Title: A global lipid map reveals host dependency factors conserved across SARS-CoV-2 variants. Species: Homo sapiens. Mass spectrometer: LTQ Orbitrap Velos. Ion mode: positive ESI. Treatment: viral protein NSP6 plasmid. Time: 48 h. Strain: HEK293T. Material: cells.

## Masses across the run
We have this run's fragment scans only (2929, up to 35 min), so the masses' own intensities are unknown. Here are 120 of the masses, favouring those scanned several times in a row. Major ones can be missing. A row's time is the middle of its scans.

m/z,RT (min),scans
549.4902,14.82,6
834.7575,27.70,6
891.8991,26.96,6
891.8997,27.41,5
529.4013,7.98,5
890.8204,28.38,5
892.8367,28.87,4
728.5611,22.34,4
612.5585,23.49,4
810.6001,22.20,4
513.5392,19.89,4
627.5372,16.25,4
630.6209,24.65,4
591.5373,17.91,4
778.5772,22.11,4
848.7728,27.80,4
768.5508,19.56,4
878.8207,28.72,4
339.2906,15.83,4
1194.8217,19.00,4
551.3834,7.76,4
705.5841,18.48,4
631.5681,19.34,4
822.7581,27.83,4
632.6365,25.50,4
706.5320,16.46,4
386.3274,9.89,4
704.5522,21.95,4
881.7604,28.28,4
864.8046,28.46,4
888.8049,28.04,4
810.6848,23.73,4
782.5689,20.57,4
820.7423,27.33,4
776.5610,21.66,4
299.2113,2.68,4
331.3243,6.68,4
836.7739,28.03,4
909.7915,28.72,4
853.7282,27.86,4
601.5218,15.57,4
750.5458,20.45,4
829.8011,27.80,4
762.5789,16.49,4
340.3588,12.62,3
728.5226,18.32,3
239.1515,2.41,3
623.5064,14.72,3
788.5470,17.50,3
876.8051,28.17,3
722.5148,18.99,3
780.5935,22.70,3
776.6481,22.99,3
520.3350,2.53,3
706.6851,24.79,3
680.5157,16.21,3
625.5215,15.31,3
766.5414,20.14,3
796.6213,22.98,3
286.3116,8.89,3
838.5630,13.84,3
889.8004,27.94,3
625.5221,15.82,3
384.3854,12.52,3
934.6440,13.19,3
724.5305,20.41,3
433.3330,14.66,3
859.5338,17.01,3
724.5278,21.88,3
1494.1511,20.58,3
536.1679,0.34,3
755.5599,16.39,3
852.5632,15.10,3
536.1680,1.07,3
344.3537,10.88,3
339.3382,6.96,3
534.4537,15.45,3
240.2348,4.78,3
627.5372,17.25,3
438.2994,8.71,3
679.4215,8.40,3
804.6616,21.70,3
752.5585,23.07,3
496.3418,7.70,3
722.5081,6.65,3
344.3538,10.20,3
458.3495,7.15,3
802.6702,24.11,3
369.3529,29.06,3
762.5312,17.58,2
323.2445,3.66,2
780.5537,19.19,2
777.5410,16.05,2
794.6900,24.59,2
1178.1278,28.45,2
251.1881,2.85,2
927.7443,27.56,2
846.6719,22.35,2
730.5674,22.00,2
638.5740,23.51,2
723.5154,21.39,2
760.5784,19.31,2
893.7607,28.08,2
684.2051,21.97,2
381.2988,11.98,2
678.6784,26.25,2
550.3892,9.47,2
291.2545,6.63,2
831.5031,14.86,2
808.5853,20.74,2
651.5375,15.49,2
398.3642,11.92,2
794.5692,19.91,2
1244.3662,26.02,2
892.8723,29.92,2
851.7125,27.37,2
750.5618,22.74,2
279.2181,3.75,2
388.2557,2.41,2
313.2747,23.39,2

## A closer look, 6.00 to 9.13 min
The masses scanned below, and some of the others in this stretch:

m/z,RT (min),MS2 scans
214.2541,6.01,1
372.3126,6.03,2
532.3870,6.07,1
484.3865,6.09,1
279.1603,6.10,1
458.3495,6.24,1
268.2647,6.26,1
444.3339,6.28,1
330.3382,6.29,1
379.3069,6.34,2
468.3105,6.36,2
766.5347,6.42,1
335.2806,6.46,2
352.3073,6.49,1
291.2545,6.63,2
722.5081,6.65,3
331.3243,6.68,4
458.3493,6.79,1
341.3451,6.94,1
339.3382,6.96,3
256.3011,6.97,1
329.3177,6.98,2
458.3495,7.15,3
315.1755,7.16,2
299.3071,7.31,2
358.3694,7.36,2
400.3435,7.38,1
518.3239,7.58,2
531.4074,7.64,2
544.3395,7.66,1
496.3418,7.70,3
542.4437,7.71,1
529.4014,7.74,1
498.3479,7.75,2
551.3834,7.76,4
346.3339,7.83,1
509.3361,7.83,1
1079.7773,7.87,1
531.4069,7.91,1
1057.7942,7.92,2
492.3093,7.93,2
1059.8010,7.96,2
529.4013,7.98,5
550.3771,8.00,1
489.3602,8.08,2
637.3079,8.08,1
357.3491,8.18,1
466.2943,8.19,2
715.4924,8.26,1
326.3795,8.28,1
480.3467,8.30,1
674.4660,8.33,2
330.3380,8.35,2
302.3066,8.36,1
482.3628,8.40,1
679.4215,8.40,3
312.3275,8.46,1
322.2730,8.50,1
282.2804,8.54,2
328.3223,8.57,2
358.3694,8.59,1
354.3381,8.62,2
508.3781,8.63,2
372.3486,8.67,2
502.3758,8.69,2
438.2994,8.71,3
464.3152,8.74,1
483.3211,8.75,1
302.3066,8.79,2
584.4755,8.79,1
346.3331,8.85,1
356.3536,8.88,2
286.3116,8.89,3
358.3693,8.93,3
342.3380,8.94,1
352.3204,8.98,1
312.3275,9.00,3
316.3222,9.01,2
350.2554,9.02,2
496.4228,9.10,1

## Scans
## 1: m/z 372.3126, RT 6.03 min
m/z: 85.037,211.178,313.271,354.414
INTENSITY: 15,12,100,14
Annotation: Composition C21H42NO4+; not identified further. A better scan would help confirm this.

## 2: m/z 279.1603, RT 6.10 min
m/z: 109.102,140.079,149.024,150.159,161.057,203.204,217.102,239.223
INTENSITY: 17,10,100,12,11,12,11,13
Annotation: Likely formula C16H22O4 ([M+H]+, ion C16H23O4+). Class: Benzene and substituted derivatives.
Peak assignments:
149.024 C8H5O3+
109.102 C8H13+

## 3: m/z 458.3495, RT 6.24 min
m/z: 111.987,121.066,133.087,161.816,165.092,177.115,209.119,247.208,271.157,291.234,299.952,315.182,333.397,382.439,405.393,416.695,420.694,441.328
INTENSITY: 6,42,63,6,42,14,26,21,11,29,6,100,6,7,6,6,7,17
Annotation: Formula candidates: C25H48NO6+ 0.67. Under C25H48NO6+: assigned product ions: 315.182 C16H27O6+, 209.119 C12H17O3+, 165.092 C10H13O2+, 121.066 C8H9O+.

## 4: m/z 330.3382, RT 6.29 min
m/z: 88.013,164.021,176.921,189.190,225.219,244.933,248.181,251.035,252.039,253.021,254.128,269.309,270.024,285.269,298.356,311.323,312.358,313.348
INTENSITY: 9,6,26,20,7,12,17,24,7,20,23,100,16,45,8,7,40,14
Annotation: Composition C20H44NO2+; not identified further. Much of the strong signal is not assigned to this ion.

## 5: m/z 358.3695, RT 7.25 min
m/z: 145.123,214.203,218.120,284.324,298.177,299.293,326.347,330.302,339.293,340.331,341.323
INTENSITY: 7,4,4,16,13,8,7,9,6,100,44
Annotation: Tentative composition C22H48NO2+.

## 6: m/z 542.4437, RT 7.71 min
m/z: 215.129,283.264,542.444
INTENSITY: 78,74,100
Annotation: Tentative composition C31H60NO6+.
Peak assignments:
542.444 C31H60NO6+ precursor
283.264 C18H35O2+
215.129 C11H19O4+

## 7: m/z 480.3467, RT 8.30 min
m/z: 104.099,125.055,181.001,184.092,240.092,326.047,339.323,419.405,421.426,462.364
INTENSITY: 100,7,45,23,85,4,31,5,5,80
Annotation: Tentative composition C24H51NO6P+. Much of the strong signal is not assigned to this ion.

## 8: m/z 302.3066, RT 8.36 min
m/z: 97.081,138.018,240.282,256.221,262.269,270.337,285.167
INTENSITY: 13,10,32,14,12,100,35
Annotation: Composition C18H40NO2+; not identified further. Much of the strong signal is not assigned to this ion.

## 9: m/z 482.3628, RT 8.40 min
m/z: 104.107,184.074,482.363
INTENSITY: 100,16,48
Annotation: Probably LPC O-16:0, C24H52NO6P, as [M+H]+.
Peak assignments:
482.363 C24H53NO6P+ precursor
184.074 C5H15NO4P+
104.107 C5H14NO+

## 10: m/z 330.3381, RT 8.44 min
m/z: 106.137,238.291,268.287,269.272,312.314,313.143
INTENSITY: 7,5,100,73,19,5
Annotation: Tentative composition C20H44NO2+. Much of the strong signal is not assigned to this ion.

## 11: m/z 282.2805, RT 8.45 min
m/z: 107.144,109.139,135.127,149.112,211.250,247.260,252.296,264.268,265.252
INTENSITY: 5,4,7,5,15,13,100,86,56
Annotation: Tentative composition C18H36NO+.

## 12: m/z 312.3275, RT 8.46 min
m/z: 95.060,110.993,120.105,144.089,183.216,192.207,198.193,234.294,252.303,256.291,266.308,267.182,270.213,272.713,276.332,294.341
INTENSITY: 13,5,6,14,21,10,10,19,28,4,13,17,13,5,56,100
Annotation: Tentative composition C20H42NO+. A better scan would help confirm this. Much of the strong signal is not assigned to this ion.

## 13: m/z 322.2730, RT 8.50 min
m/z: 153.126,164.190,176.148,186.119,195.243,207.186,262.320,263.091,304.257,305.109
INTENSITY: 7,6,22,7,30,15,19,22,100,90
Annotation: Composition C18H37NNaO2+; not identified further. Another ion of the same compound would help confirm this. Much of the strong signal is not assigned to this ion.

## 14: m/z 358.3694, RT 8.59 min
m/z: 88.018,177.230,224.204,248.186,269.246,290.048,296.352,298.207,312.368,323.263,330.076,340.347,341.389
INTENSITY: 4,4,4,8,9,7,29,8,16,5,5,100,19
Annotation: Tentative composition C22H48NO2+. Much of the strong signal is not assigned to this ion.

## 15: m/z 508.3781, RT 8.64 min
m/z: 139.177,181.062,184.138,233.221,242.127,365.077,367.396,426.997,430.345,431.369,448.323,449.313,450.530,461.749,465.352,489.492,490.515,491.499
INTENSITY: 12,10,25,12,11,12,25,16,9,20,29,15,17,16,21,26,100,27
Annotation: Tentative composition C26H55NO6P+. Much of the strong signal is not assigned to this ion.

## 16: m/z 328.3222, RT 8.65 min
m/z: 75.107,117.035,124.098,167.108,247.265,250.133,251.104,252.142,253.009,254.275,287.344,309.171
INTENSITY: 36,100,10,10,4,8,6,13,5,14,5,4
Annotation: Composition C20H42NO2+; not identified further.

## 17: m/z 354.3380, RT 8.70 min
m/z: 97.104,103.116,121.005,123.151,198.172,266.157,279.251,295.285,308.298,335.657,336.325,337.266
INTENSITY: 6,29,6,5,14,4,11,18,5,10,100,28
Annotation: Tentative composition C22H44NO2+. A better scan would help confirm this.

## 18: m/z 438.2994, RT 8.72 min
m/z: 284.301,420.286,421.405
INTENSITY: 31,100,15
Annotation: Composition C21H45NO6P+; not identified further. A better scan would help confirm this.

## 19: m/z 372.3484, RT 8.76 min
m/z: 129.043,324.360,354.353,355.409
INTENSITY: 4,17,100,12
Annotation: Tentative composition C22H46NO3+. A better scan would help confirm this. Much of the strong signal is not assigned to this ion.

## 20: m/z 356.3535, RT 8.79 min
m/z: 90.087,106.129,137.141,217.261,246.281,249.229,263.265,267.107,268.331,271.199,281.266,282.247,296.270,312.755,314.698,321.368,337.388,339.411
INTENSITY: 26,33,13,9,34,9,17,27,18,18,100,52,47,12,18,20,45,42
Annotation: Tentative composition C22H46NO2+. Much of the strong signal is not assigned to this ion.

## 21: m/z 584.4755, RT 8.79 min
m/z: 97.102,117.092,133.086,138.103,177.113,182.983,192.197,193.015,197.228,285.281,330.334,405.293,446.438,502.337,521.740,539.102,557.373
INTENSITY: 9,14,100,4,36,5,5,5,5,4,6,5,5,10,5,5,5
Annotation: Tentatively CCCCCCCCCCCCCCOCCOCCOCCOCCOCCOCCOCCOCCO or a related isomer (C30H62O9, [M+NH4]+). Class: Organooxygen compounds.
Peak assignments:
197.228 C14H29+
177.113 C8H17O4+
133.086 C6H13O3+
117.092 C6H13O2+
97.102 C7H13+

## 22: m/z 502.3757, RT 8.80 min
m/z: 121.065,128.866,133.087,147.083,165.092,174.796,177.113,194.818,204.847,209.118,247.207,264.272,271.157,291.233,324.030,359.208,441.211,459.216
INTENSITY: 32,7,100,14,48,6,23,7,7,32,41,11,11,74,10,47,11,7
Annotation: Tentatively CCCCCCCCCc1ccc(OCCOCCOCCOCCOCCOCCO)cc1 or a related isomer (C27H48O7, [M+NH4]+). Class: Benzene and substituted derivatives.
Peak assignments:
359.208 C18H31O7+
247.207 C17H27O+
209.118 C12H17O3+
165.092 C10H13O2+
121.065 C8H9O+
Structure candidates for C27H48O7 [M+NH4]+, most likely first:
CCCCCCCCCc1ccc(OCCOCCOCCOCCOCCOCCO)cc1 (0.37)
CCCCCCC(C)(C)c1ccc(OCCOCCOCCOCCOCCOCCO)cc1 (0.29)
CCC(C)CCC(CC)c1ccc(OCCOCCOCCOCCOCCOCCO)cc1 (0.04)
none of these (0.30)

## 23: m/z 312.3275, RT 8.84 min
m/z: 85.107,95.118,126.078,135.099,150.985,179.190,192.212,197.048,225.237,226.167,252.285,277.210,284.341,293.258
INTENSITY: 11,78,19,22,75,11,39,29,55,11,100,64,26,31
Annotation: Tentative composition C20H42NO+. A better scan would help confirm this. Much of the strong signal is not assigned to this ion.

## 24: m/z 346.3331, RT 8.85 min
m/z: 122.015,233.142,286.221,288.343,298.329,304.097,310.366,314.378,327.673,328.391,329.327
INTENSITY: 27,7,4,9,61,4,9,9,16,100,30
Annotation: Tentative composition C20H44NO3+.

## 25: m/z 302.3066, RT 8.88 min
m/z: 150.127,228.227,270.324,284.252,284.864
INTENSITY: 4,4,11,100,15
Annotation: Composition C18H40NO2+; not identified further. Much of the strong signal is not assigned to this ion.

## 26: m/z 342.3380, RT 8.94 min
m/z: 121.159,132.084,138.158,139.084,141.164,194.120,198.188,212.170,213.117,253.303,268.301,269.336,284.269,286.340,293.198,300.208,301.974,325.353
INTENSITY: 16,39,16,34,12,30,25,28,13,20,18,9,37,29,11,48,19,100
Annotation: Tentative composition C21H44NO2+. Much of the strong signal is not assigned to this ion.

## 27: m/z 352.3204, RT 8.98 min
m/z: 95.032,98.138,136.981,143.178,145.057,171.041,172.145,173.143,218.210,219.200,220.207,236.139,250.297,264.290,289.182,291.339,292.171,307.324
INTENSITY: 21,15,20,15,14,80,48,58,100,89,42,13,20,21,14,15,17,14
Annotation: Tentative composition C20H43NNaO2+. Another ion of the same compound would help confirm this. Much of the strong signal is not assigned to this ion.

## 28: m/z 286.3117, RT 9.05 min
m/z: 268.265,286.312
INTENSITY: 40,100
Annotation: Tentative composition C18H40NO+. A better scan would help confirm this.

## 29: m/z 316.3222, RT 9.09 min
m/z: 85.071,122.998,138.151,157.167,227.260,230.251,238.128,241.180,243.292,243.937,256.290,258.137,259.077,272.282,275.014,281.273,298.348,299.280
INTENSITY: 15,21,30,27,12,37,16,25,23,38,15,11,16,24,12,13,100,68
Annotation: Tentative composition C19H42NO2+. Much of the strong signal is not assigned to this ion.

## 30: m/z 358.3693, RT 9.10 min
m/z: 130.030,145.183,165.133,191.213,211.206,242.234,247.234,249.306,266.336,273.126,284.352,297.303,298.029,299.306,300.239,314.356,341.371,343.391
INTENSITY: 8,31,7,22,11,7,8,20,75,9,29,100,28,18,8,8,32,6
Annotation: Composition C22H48NO2+; not identified further.

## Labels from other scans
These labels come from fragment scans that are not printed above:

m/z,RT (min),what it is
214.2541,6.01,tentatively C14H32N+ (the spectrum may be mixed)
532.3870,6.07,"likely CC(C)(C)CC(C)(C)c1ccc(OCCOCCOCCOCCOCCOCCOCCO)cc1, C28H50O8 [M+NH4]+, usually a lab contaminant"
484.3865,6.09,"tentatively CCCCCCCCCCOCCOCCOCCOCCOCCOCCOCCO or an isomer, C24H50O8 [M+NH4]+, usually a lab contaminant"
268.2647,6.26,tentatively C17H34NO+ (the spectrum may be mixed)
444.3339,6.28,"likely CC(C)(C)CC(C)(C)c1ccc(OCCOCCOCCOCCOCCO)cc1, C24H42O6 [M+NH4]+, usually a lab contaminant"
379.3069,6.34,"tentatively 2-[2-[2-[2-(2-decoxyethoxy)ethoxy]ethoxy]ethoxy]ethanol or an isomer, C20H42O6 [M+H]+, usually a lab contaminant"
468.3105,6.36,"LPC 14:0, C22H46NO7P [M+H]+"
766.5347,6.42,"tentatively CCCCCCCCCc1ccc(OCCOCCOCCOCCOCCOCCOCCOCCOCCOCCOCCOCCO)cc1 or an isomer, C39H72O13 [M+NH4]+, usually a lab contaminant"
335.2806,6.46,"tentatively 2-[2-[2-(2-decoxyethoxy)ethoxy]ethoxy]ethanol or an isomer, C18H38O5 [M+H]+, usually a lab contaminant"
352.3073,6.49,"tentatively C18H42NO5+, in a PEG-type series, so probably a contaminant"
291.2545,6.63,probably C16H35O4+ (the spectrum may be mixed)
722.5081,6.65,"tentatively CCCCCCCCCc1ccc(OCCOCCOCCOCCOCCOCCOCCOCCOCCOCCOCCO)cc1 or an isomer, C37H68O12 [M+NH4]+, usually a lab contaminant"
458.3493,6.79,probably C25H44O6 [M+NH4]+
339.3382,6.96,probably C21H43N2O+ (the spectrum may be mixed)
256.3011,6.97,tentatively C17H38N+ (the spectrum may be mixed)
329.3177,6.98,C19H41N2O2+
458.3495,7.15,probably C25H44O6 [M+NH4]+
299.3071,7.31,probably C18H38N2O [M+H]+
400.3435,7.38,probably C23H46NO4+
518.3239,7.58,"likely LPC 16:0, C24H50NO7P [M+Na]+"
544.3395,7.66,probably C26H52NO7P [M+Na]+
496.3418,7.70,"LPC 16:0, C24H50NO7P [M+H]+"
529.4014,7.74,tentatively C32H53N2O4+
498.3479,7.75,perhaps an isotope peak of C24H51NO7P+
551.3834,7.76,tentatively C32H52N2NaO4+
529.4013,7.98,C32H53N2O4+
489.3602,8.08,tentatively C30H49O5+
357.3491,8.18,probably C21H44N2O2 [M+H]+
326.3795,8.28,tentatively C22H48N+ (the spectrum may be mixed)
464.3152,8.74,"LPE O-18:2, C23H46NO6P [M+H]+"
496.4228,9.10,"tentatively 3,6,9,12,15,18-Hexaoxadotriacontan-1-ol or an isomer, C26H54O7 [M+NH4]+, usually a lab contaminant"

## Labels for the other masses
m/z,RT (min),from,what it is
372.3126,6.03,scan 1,probably C21H42NO4+
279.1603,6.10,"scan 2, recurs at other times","probably C16H22O4 [M+H]+ (perhaps background, or a peak's tail)"
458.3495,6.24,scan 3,not assigned
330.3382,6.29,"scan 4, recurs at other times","probably C20H44NO2+ (the spectrum may be mixed) (perhaps background, or a peak's tail)"
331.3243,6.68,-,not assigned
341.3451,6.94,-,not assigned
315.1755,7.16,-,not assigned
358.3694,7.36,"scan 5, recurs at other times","tentatively C22H48NO2+ (perhaps background, or a peak's tail)"
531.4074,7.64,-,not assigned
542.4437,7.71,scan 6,tentatively C31H60NO6+
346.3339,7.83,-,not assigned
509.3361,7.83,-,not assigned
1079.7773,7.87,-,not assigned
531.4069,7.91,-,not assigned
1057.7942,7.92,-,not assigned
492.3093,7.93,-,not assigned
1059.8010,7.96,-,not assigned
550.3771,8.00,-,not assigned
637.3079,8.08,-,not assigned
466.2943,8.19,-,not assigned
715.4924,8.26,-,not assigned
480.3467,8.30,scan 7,tentatively C24H51NO6P+ (the spectrum may be mixed)
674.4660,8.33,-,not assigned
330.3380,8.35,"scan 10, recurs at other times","tentatively C20H44NO2+ (the spectrum may be mixed) (perhaps background, or a peak's tail)"
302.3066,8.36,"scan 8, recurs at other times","probably C18H40NO2+ (the spectrum may be mixed) (perhaps background, or a peak's tail)"
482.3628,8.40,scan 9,"likely LPC O-16:0, C24H52NO6P [M+H]+"
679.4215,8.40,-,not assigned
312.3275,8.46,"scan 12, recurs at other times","tentatively C20H42NO+ (the spectrum may be mixed) (perhaps background, or a peak's tail)"
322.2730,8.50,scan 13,probably C18H37NNaO2+ (the spectrum may be mixed)
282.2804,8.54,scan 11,tentatively C18H36NO+
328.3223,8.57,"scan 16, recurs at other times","probably C20H42NO2+ (perhaps background, or a peak's tail)"
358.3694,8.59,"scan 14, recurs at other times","tentatively C22H48NO2+ (the spectrum may be mixed) (perhaps background, or a peak's tail)"
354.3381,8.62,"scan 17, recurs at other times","tentatively C22H44NO2+ (perhaps background, or a peak's tail)"
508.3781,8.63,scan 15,tentatively C26H55NO6P+ (the spectrum may be mixed)
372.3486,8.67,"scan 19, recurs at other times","tentatively C22H46NO3+ (the spectrum may be mixed) (perhaps background, or a peak's tail)"
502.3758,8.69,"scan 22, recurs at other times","tentatively CCCCCCCCCc1ccc(OCCOCCOCCOCCOCCOCCO)cc1 or an isomer, C27H48O7 [M+NH4]+, usually a lab contaminant (perhaps background, or a peak's tail)"
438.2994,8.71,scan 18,probably C21H45NO6P+
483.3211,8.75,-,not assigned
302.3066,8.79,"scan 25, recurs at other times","probably C18H40NO2+ (the spectrum may be mixed) (perhaps background, or a peak's tail)"
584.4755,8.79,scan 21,"tentatively CCCCCCCCCCCCCCOCCOCCOCCOCCOCCOCCOCCOCCO or an isomer, C30H62O9 [M+NH4]+, usually a lab contaminant"
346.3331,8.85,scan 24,tentatively C20H44NO3+
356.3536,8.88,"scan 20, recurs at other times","tentatively C22H46NO2+ (the spectrum may be mixed) (perhaps background, or a peak's tail)"
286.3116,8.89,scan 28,tentatively C18H40NO+
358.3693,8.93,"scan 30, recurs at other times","probably C22H48NO2+ (perhaps background, or a peak's tail)"
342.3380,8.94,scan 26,tentatively C21H44NO2+ (the spectrum may be mixed)
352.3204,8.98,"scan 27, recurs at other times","tentatively C20H43NNaO2+ (the spectrum may be mixed) (perhaps background, or a peak's tail)"
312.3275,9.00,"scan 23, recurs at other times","tentatively C20H42NO+ (the spectrum may be mixed) (perhaps background, or a peak's tail)"
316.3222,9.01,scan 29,tentatively C19H42NO2+ (the spectrum may be mixed)
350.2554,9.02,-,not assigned